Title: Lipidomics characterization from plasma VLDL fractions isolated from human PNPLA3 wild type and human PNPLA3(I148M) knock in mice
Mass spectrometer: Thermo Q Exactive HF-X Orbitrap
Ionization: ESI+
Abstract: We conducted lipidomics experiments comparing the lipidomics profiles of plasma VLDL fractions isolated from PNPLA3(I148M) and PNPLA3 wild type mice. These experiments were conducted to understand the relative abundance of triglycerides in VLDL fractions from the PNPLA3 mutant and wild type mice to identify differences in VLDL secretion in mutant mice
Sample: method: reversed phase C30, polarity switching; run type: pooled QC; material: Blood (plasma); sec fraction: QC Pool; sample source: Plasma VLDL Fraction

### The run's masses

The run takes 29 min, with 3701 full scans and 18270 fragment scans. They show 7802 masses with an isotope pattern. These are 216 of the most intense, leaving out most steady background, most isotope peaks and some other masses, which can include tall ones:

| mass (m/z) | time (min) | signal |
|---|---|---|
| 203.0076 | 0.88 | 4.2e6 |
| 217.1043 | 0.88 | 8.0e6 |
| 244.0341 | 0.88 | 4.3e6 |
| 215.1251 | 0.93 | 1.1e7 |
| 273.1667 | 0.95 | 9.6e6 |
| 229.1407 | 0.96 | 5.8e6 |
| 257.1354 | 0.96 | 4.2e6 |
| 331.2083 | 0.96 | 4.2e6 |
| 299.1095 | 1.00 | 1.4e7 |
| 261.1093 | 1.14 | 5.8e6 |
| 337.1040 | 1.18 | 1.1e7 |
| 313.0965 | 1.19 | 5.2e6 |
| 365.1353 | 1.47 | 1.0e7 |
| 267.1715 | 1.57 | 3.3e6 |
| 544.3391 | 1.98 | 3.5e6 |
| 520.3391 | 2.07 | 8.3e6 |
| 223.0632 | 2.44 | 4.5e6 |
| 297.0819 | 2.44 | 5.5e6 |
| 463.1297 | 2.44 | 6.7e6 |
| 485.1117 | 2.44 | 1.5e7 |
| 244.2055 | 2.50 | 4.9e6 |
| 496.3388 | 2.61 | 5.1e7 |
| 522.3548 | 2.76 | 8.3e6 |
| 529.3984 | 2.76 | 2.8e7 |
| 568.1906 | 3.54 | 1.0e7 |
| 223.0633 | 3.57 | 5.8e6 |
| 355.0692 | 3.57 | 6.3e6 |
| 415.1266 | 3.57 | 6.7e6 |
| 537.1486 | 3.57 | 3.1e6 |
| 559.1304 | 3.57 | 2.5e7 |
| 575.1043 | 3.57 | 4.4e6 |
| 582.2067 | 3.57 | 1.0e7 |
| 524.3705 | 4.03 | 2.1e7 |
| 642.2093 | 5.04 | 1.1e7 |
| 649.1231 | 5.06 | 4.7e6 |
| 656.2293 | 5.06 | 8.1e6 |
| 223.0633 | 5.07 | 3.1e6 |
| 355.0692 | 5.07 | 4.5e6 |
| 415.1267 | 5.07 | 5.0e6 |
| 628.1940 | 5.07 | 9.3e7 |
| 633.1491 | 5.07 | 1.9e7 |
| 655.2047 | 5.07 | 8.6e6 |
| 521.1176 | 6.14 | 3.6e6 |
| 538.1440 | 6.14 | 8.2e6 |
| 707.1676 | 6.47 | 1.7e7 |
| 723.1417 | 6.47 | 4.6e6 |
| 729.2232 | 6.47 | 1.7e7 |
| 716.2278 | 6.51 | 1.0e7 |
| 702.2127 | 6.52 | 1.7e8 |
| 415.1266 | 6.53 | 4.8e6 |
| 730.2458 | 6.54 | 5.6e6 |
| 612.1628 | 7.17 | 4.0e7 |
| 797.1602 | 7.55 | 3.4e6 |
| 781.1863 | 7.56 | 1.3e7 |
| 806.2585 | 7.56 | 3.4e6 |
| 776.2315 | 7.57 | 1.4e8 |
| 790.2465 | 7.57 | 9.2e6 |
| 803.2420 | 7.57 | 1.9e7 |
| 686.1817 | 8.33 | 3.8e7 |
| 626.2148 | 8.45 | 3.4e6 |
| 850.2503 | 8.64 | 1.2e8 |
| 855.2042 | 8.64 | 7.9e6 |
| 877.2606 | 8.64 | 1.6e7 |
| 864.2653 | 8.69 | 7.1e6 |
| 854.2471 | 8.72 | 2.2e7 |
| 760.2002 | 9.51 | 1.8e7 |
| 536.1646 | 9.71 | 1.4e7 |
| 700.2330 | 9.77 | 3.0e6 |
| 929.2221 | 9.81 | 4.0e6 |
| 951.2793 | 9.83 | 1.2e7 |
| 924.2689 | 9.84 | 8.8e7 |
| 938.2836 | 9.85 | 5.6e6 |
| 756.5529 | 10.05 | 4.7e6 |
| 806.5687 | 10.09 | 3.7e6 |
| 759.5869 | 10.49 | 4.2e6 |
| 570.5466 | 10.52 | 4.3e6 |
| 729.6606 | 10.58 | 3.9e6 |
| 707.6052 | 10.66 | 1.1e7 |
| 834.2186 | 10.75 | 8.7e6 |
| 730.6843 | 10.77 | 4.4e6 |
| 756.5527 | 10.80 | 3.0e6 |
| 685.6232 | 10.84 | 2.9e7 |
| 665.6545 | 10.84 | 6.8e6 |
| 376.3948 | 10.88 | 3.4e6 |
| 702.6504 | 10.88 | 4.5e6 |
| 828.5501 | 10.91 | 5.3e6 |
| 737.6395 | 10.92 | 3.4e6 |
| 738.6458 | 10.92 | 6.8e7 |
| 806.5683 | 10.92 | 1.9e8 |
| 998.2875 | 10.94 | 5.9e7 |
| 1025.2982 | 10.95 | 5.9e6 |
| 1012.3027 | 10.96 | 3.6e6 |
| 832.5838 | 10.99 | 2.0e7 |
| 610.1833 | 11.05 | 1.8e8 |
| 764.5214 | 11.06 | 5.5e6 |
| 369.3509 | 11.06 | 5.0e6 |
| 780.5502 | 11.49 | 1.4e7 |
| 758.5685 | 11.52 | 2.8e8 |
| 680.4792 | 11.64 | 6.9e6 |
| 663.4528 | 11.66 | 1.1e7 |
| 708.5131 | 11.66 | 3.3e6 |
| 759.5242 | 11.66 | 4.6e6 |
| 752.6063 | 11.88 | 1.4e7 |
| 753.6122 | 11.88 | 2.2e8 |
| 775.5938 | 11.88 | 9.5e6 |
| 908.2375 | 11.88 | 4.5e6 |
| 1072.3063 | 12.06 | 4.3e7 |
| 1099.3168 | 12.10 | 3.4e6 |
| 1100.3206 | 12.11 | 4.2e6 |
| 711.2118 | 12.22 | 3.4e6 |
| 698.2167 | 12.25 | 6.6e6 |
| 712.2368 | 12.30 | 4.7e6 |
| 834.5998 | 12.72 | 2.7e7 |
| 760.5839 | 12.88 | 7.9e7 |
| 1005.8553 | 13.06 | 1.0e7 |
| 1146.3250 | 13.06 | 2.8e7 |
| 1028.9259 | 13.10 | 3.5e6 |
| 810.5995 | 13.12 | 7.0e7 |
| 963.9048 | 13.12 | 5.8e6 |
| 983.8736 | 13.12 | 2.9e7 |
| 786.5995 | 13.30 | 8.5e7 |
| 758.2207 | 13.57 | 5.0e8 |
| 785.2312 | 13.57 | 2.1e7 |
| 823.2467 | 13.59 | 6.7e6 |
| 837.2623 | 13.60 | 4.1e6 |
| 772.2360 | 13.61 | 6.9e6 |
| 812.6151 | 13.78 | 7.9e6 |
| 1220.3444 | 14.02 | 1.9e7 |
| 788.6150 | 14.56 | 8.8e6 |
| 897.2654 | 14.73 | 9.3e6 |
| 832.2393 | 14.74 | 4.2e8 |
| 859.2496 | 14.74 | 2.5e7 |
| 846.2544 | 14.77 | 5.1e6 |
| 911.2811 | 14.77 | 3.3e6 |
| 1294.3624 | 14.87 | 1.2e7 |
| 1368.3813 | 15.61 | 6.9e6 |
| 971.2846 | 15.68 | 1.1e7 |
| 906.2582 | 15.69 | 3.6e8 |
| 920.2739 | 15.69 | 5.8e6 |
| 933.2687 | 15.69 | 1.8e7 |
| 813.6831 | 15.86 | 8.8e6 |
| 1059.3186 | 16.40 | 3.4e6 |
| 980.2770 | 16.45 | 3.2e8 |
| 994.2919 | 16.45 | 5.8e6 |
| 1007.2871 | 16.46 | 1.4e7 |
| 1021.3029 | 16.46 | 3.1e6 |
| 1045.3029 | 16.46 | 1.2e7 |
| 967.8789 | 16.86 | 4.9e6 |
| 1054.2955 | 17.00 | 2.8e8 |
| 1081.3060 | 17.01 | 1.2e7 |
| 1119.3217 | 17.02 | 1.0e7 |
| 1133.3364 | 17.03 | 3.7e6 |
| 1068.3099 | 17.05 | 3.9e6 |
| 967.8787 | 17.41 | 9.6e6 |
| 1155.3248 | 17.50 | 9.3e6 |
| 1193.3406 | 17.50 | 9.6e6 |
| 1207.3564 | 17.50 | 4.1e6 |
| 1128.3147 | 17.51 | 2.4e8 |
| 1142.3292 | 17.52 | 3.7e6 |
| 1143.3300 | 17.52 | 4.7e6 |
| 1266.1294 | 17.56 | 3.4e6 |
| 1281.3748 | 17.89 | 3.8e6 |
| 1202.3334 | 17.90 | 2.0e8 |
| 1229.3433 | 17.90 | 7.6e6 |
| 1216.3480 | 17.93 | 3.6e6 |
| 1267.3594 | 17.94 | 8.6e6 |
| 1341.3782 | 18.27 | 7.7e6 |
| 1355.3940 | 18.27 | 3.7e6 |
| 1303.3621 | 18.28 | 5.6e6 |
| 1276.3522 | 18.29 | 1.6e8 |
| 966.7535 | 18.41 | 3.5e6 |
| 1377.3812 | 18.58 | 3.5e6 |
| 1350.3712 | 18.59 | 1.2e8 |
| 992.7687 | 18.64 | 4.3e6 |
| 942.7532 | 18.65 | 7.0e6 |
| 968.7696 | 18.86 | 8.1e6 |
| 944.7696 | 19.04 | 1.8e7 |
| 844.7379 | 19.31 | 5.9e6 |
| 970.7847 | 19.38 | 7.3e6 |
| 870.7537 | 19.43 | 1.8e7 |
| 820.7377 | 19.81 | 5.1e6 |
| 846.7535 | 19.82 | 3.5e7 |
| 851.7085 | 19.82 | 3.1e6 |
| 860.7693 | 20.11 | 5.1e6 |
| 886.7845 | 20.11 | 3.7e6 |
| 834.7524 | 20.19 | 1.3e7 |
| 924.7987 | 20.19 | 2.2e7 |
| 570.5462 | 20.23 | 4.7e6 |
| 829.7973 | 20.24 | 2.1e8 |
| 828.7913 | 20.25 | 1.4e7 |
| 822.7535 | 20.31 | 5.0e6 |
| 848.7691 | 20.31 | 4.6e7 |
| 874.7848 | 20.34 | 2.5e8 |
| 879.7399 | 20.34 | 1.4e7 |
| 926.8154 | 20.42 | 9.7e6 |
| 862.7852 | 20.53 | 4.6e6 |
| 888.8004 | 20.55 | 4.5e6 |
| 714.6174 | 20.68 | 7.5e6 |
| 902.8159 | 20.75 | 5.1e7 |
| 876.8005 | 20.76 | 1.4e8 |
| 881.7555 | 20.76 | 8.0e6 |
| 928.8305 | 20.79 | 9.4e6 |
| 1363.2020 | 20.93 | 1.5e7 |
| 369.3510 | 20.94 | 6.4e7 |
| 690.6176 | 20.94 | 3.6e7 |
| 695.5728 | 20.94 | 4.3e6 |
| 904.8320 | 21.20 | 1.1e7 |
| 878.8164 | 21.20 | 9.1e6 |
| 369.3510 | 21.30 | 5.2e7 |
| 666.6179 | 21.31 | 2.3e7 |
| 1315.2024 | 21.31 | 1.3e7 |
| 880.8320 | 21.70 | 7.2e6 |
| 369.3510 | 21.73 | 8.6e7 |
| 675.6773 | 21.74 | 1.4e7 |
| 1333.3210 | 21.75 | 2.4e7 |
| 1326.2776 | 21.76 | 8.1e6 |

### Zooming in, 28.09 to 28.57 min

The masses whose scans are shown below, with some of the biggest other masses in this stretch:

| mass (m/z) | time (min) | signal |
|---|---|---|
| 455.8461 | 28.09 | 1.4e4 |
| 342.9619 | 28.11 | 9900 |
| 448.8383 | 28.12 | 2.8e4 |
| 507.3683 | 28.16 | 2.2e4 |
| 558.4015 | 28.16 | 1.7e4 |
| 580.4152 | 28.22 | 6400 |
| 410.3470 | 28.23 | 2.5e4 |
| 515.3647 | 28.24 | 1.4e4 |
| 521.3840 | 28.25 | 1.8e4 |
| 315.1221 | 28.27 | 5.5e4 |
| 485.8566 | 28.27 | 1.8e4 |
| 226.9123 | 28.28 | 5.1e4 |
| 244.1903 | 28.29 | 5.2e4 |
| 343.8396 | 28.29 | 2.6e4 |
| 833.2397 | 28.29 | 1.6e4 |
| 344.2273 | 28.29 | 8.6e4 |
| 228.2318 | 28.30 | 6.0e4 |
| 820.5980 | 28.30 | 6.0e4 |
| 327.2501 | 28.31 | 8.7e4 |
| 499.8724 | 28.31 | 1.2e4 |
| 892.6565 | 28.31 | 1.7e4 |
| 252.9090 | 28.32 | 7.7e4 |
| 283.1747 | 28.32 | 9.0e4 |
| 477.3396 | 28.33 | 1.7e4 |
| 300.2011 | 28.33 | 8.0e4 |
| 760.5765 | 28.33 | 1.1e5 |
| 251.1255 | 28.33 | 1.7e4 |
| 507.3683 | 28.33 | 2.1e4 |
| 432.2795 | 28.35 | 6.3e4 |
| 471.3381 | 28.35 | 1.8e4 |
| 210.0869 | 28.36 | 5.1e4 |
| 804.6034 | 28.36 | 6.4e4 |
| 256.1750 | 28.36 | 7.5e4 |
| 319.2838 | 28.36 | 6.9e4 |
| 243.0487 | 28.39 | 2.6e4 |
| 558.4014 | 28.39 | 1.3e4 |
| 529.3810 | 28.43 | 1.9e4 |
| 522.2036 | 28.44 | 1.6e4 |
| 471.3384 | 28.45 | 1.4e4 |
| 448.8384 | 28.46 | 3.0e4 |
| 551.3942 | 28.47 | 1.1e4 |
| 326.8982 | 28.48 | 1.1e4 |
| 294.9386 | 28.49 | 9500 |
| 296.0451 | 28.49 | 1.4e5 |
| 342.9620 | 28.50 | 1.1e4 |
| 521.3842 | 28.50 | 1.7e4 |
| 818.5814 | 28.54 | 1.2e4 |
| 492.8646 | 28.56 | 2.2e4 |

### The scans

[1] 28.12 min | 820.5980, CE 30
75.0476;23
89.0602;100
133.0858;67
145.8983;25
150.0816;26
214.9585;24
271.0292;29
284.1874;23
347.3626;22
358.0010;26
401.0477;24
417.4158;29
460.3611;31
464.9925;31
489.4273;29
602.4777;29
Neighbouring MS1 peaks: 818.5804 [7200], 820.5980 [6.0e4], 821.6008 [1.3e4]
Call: Fragments with one fitting formula: 133.0858 C6H13O3+, 89.0602 C4H9O2+. Often a marker: 133.0858 (polyethylene glycol unit), 89.0602 (polyethylene glycol unit); isomers are possible. Formula: undetermined. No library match.

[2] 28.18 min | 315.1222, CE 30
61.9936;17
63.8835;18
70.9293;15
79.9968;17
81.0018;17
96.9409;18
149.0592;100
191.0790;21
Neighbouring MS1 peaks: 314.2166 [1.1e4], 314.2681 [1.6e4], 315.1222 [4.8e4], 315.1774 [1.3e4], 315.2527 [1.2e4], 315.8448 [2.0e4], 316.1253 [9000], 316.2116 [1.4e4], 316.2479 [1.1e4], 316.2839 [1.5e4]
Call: Ion formula probably C18H19O5+. Some main peaks are unassigned, so the spectrum may be mixed.

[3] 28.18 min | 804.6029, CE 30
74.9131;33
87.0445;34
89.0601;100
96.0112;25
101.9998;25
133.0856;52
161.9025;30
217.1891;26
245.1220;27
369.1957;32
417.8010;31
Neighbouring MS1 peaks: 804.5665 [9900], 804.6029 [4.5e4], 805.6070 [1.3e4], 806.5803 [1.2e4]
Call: Fragments with one fitting formula: 133.0856 C6H13O3+, 89.0601 C4H9O2+, 87.0445 C4H7O2+. Often a marker: 133.0856 (polyethylene glycol unit), 89.0601 (polyethylene glycol unit); isomers are possible. Formula: undetermined. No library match.

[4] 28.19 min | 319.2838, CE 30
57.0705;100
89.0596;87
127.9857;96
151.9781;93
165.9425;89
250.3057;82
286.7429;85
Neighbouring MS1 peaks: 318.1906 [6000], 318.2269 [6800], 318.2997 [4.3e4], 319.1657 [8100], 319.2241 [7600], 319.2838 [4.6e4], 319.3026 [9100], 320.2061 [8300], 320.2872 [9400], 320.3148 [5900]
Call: Ion formula probably C18H39O4+. Some main peaks are unassigned, so the spectrum may be mixed.

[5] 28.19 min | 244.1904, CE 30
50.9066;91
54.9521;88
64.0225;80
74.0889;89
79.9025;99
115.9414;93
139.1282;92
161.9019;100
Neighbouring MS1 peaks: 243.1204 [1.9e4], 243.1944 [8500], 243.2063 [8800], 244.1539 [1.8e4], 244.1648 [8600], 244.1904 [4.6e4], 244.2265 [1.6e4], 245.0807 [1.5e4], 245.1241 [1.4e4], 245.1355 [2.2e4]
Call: Ion formula probably C13H26NO3+. Some main peaks are unassigned, so the spectrum may be mixed.

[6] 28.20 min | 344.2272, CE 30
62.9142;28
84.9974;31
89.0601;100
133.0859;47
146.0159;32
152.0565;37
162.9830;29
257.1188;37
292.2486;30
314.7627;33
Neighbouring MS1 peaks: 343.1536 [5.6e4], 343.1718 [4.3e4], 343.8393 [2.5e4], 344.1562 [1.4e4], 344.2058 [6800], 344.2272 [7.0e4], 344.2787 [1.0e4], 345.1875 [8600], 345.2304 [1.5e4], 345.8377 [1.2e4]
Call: Ion formula probably C14H34NO8+.

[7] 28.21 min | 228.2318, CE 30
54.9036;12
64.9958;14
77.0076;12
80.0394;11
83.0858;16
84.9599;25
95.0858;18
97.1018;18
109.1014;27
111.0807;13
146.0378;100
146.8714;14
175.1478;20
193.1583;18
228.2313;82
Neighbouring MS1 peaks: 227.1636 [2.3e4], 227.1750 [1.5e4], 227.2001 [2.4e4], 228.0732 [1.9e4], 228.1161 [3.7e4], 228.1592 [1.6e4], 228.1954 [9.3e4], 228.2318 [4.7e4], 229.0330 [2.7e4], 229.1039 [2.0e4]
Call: Ion formula probably C14H30NO+. Some main peaks are unassigned, so the spectrum may be mixed. The spectrum may be mixed.

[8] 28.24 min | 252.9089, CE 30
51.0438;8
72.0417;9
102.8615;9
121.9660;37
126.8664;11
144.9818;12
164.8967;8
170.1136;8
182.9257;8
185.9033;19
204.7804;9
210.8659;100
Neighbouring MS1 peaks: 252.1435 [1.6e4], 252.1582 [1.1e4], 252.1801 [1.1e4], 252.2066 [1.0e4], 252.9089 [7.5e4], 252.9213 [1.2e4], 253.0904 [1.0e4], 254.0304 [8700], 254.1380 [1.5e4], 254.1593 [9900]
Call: Likely inorganic or metal-containing ion. Confidence 0.65.

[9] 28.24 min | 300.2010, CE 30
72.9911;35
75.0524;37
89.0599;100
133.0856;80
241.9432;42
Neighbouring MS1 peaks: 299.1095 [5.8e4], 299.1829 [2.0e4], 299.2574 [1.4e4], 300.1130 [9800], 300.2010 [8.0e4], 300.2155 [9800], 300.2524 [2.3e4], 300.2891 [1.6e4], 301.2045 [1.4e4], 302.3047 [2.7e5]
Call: Composition C12H30NO7+; not identified further. Another ion of the same compound would help confirm this. Confidence 0.96.
Peak assignments:
133.0856 = C6H13O3+
89.0599 = C4H9O2+

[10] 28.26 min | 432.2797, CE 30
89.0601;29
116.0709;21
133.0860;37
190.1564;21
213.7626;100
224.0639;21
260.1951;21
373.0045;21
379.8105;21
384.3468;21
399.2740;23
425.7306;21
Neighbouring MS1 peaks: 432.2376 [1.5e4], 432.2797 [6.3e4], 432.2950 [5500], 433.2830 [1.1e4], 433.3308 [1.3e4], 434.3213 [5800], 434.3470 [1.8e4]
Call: Fragments with one fitting formula: 133.0860 C6H13O3+, 116.0709 C5H10NO2+, 89.0601 C4H9O2+. Often a marker: 133.0860 (polyethylene glycol unit), 89.0601 (polyethylene glycol unit); isomers are possible. Formula: undetermined. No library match.

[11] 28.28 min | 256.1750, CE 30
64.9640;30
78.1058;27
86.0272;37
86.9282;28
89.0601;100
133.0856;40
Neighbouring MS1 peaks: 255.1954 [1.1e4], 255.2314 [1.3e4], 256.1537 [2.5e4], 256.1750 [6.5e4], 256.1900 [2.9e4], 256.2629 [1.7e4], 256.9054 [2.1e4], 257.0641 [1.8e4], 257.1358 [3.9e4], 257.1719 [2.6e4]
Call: Tentatively pentaethylene glycol, OCCOCCOCCOCCOCCO (C10H22O6, [M+NH4]+). Confidence 0.51. The spectrum may be mixed.
Chance of each structure for C10H22O6 [M+NH4]+:
pentaethylene glycol, OCCOCCOCCOCCOCCO: 0.51
none of these: 0.49
Peak assignments:
133.0856 = C6H13O3+
89.0601 = C4H9O2+

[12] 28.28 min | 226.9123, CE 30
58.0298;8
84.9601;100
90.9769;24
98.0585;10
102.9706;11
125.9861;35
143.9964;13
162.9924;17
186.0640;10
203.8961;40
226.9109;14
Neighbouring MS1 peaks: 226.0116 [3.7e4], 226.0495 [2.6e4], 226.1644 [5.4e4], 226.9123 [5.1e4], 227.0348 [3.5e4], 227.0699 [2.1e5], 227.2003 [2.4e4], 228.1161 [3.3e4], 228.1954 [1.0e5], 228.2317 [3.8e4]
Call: Likely inorganic or metal-containing ion. Confidence 0.80. The spectrum may be mixed.

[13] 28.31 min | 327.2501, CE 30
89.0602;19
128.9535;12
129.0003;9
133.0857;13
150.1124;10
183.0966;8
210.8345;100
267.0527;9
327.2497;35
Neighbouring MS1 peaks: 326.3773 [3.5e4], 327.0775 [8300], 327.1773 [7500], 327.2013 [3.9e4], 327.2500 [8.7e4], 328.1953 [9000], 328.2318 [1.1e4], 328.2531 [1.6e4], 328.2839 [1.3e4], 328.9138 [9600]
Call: Fragments with one fitting formula: 150.1124 C6H16NO3+, 133.0857 C6H13O3+, 89.0602 C4H9O2+. Often a marker: 89.0602 (polyethylene glycol unit); isomers are possible. Formula: undetermined. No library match.

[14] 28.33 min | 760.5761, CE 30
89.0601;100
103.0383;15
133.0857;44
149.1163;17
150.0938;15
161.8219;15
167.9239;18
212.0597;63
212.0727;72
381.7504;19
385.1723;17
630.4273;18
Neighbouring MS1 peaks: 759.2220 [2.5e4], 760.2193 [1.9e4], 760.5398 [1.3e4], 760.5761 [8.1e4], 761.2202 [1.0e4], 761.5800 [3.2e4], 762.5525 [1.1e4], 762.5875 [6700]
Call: Fragments with one fitting formula: 133.0857 C6H13O3+, 89.0601 C4H9O2+. Often a marker: 133.0857 (polyethylene glycol unit), 89.0601 (polyethylene glycol unit); isomers are possible. Formula: undetermined. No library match.

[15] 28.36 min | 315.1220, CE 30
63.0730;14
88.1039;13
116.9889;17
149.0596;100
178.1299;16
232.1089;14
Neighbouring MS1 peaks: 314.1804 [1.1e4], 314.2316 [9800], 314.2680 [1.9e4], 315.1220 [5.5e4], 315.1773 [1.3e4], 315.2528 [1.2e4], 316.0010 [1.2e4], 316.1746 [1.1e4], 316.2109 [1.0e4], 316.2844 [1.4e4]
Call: Ion formula probably C18H19O5+. Confidence 0.65.
Chance of each structure for C18H18O5 [M+H]+:
Diethylene glycol dibenzoate, O=C(OCCOCCOC(=O)c1ccccc1)c1ccccc1: 0.11
none of these: 0.89
Peak assignments:
232.1089 = C14H16O3+•
149.0596 = C9H9O2+

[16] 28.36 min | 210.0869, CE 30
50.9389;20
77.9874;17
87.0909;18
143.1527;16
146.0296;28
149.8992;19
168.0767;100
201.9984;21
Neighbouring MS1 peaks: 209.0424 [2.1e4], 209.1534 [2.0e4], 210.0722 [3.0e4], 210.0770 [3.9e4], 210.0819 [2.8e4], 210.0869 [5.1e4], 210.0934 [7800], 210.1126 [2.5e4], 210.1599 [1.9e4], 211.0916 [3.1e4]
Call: Precursor loses C2H2O to 168.0767. Fragments with one fitting formula: 168.0767 C7H10N3O2+. Formula: undetermined. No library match. The spectrum may be mixed.

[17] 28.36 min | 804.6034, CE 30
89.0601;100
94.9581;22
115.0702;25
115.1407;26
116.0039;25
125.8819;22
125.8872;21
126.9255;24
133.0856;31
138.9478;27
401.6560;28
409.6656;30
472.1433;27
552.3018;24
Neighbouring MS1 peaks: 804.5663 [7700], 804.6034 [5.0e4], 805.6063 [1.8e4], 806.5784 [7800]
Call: Fragments with one fitting formula: 133.0856 C6H13O3+, 89.0601 C4H9O2+. Often a marker: 133.0856 (polyethylene glycol unit), 89.0601 (polyethylene glycol unit); isomers are possible. Formula: undetermined. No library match.

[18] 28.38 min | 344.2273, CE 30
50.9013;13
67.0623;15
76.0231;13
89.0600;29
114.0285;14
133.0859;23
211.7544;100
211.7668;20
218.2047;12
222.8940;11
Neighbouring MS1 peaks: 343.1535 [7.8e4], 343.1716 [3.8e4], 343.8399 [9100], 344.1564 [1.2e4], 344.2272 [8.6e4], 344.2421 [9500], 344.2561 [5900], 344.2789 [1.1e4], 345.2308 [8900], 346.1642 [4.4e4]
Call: Ion formula probably C14H34NO8+. Some main peaks are unassigned, so the spectrum may be mixed.

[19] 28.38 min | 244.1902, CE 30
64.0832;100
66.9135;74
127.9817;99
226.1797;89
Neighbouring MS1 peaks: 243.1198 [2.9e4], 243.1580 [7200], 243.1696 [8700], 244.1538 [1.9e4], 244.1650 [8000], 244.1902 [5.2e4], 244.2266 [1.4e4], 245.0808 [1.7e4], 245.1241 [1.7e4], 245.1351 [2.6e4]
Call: Ion formula probably C13H26NO3+. Some main peaks are unassigned, so the spectrum may be mixed.

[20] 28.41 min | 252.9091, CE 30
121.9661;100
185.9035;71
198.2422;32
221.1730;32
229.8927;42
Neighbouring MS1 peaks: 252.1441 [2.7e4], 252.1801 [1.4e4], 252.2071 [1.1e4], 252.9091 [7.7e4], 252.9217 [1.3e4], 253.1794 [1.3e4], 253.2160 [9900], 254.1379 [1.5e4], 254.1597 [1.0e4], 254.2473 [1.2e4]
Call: Likely inorganic or metal-containing ion. Confidence 0.65.

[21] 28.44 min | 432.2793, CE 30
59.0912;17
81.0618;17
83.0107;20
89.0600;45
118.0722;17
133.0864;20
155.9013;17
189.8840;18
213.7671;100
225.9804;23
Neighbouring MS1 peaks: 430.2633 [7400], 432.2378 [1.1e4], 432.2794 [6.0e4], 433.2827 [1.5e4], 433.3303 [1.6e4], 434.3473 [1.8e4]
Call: Fragments with one fitting formula: 133.0864 C6H13O3+, 89.0600 C4H9O2+. Often a marker: 133.0864 (polyethylene glycol unit), 89.0600 (polyethylene glycol unit); isomers are possible. Formula: undetermined. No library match.

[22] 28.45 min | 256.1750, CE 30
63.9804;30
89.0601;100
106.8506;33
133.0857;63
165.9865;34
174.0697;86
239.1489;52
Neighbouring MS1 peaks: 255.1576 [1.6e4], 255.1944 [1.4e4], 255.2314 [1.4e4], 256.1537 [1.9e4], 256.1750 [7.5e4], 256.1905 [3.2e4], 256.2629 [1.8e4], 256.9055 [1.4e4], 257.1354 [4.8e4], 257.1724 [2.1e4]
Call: Tentatively pentaethylene glycol, OCCOCCOCCOCCOCCO (C10H22O6, [M+NH4]+). Confidence 0.65. The spectrum may be mixed.
Chance of each structure for C10H22O6 [M+NH4]+:
pentaethylene glycol, OCCOCCOCCOCCOCCO: 0.65
none of these: 0.35
Peak assignments:
239.1489 = C10H23O6+ (NH3 lost)
133.0857 = C6H13O3+
89.0601 = C4H9O2+

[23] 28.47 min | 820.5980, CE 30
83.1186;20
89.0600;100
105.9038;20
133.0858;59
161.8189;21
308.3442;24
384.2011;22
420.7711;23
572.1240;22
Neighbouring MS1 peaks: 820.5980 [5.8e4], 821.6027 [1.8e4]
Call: Fragments with one fitting formula: 133.0858 C6H13O3+, 89.0600 C4H9O2+. Often a marker: 133.0858 (polyethylene glycol unit), 89.0600 (polyethylene glycol unit); isomers are possible. Formula: undetermined. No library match.

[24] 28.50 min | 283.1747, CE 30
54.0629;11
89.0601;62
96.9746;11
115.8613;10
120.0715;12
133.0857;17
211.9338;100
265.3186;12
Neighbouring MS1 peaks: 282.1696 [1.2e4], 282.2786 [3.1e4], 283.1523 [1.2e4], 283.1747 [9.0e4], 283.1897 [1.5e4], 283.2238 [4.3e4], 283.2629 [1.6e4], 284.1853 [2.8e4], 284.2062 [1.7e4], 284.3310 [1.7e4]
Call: Composition C12H27O7+; not identified further. Possibly formed in the source. Some main peaks are unassigned, so the spectrum may be mixed. The spectrum may be mixed.

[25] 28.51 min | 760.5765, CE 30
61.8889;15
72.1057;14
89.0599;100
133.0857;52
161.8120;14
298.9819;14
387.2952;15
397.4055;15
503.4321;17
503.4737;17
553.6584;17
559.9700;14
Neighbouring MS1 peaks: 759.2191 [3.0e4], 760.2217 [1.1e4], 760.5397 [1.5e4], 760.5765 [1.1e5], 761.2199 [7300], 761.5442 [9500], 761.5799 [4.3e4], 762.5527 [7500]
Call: Fragments with one fitting formula: 133.0857 C6H13O3+, 89.0599 C4H9O2+. Often a marker: 133.0857 (polyethylene glycol unit), 89.0599 (polyethylene glycol unit); isomers are possible. Formula: undetermined. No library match.

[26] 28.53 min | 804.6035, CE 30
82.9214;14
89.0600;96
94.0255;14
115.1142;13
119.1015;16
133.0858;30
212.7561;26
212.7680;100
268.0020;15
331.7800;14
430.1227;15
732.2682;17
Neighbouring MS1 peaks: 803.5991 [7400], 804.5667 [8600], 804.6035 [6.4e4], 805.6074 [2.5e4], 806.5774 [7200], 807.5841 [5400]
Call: Fragments with one fitting formula: 133.0858 C6H13O3+, 89.0600 C4H9O2+. Often a marker: 133.0858 (polyethylene glycol unit), 89.0600 (polyethylene glycol unit); isomers are possible. Formula: undetermined. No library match.

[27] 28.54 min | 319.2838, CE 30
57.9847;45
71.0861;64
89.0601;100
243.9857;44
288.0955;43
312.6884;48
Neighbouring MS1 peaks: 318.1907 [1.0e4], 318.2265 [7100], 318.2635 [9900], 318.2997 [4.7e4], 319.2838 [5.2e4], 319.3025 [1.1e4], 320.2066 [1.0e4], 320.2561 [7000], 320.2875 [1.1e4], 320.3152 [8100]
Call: [M+H]+ of C18H38O4; a weak lead is Triethylene Glycol Monododecyl Ether, CCCCCCCCCCCCOCCOCCOCCO or something close to it. Some main peaks are unassigned, so the spectrum may be mixed.

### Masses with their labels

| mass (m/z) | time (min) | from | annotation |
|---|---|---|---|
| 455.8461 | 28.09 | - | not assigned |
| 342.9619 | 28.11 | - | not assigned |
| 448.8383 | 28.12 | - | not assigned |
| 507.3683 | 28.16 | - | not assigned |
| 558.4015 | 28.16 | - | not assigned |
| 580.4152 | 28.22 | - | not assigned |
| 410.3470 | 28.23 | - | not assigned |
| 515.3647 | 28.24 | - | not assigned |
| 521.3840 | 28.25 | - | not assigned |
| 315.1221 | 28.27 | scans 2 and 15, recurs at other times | tentatively C18H19O5+ (the spectrum may be mixed) (perhaps background, or a peak's tail) |
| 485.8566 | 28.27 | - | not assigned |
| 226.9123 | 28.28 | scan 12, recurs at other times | probably an inorganic or metal-containing ion (perhaps background, or a peak's tail) |
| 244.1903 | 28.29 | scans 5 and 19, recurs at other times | tentatively C13H26NO3+ (the spectrum may be mixed) (perhaps background, or a peak's tail) |
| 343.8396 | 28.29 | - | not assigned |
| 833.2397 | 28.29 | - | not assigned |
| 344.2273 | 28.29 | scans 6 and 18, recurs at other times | tentatively C14H34NO8+ (perhaps background, or a peak's tail) |
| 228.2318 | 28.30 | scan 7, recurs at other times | tentatively C14H30NO+ (the spectrum may be mixed) (perhaps background, or a peak's tail) |
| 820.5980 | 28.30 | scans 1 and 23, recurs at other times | not assigned (perhaps background, or a peak's tail) |
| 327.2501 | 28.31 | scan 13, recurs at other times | not assigned (perhaps background, or a peak's tail) |
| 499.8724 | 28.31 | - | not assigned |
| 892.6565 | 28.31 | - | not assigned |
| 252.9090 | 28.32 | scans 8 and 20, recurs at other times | probably an inorganic or metal-containing ion (perhaps background, or a peak's tail) |
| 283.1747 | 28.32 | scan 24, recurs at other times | probably C12H27O7+ (the spectrum may be mixed) (perhaps background, or a peak's tail) |
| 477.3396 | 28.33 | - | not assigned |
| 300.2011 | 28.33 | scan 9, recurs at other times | probably C12H30NO7+ (perhaps background, or a peak's tail) |
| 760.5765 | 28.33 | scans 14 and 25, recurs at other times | not assigned (perhaps background, or a peak's tail) |
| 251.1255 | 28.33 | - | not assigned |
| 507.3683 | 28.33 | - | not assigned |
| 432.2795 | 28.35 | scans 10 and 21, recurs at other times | not assigned (perhaps background, or a peak's tail) |
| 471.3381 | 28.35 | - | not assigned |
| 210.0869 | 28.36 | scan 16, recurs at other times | not assigned (perhaps background, or a peak's tail) |
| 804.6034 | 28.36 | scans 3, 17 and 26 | not assigned |
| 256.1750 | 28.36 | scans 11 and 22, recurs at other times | tentatively pentaethylene glycol, C10H22O6 [M+NH4]+ (the spectrum may be mixed), usually a lab contaminant (perhaps background, or a peak's tail) |
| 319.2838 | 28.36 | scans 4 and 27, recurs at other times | tentatively Triethylene Glycol Monododecyl Ether or an isomer, C18H38O4 [M+H]+ (the spectrum may be mixed), usually a lab contaminant (perhaps background, or a peak's tail) |
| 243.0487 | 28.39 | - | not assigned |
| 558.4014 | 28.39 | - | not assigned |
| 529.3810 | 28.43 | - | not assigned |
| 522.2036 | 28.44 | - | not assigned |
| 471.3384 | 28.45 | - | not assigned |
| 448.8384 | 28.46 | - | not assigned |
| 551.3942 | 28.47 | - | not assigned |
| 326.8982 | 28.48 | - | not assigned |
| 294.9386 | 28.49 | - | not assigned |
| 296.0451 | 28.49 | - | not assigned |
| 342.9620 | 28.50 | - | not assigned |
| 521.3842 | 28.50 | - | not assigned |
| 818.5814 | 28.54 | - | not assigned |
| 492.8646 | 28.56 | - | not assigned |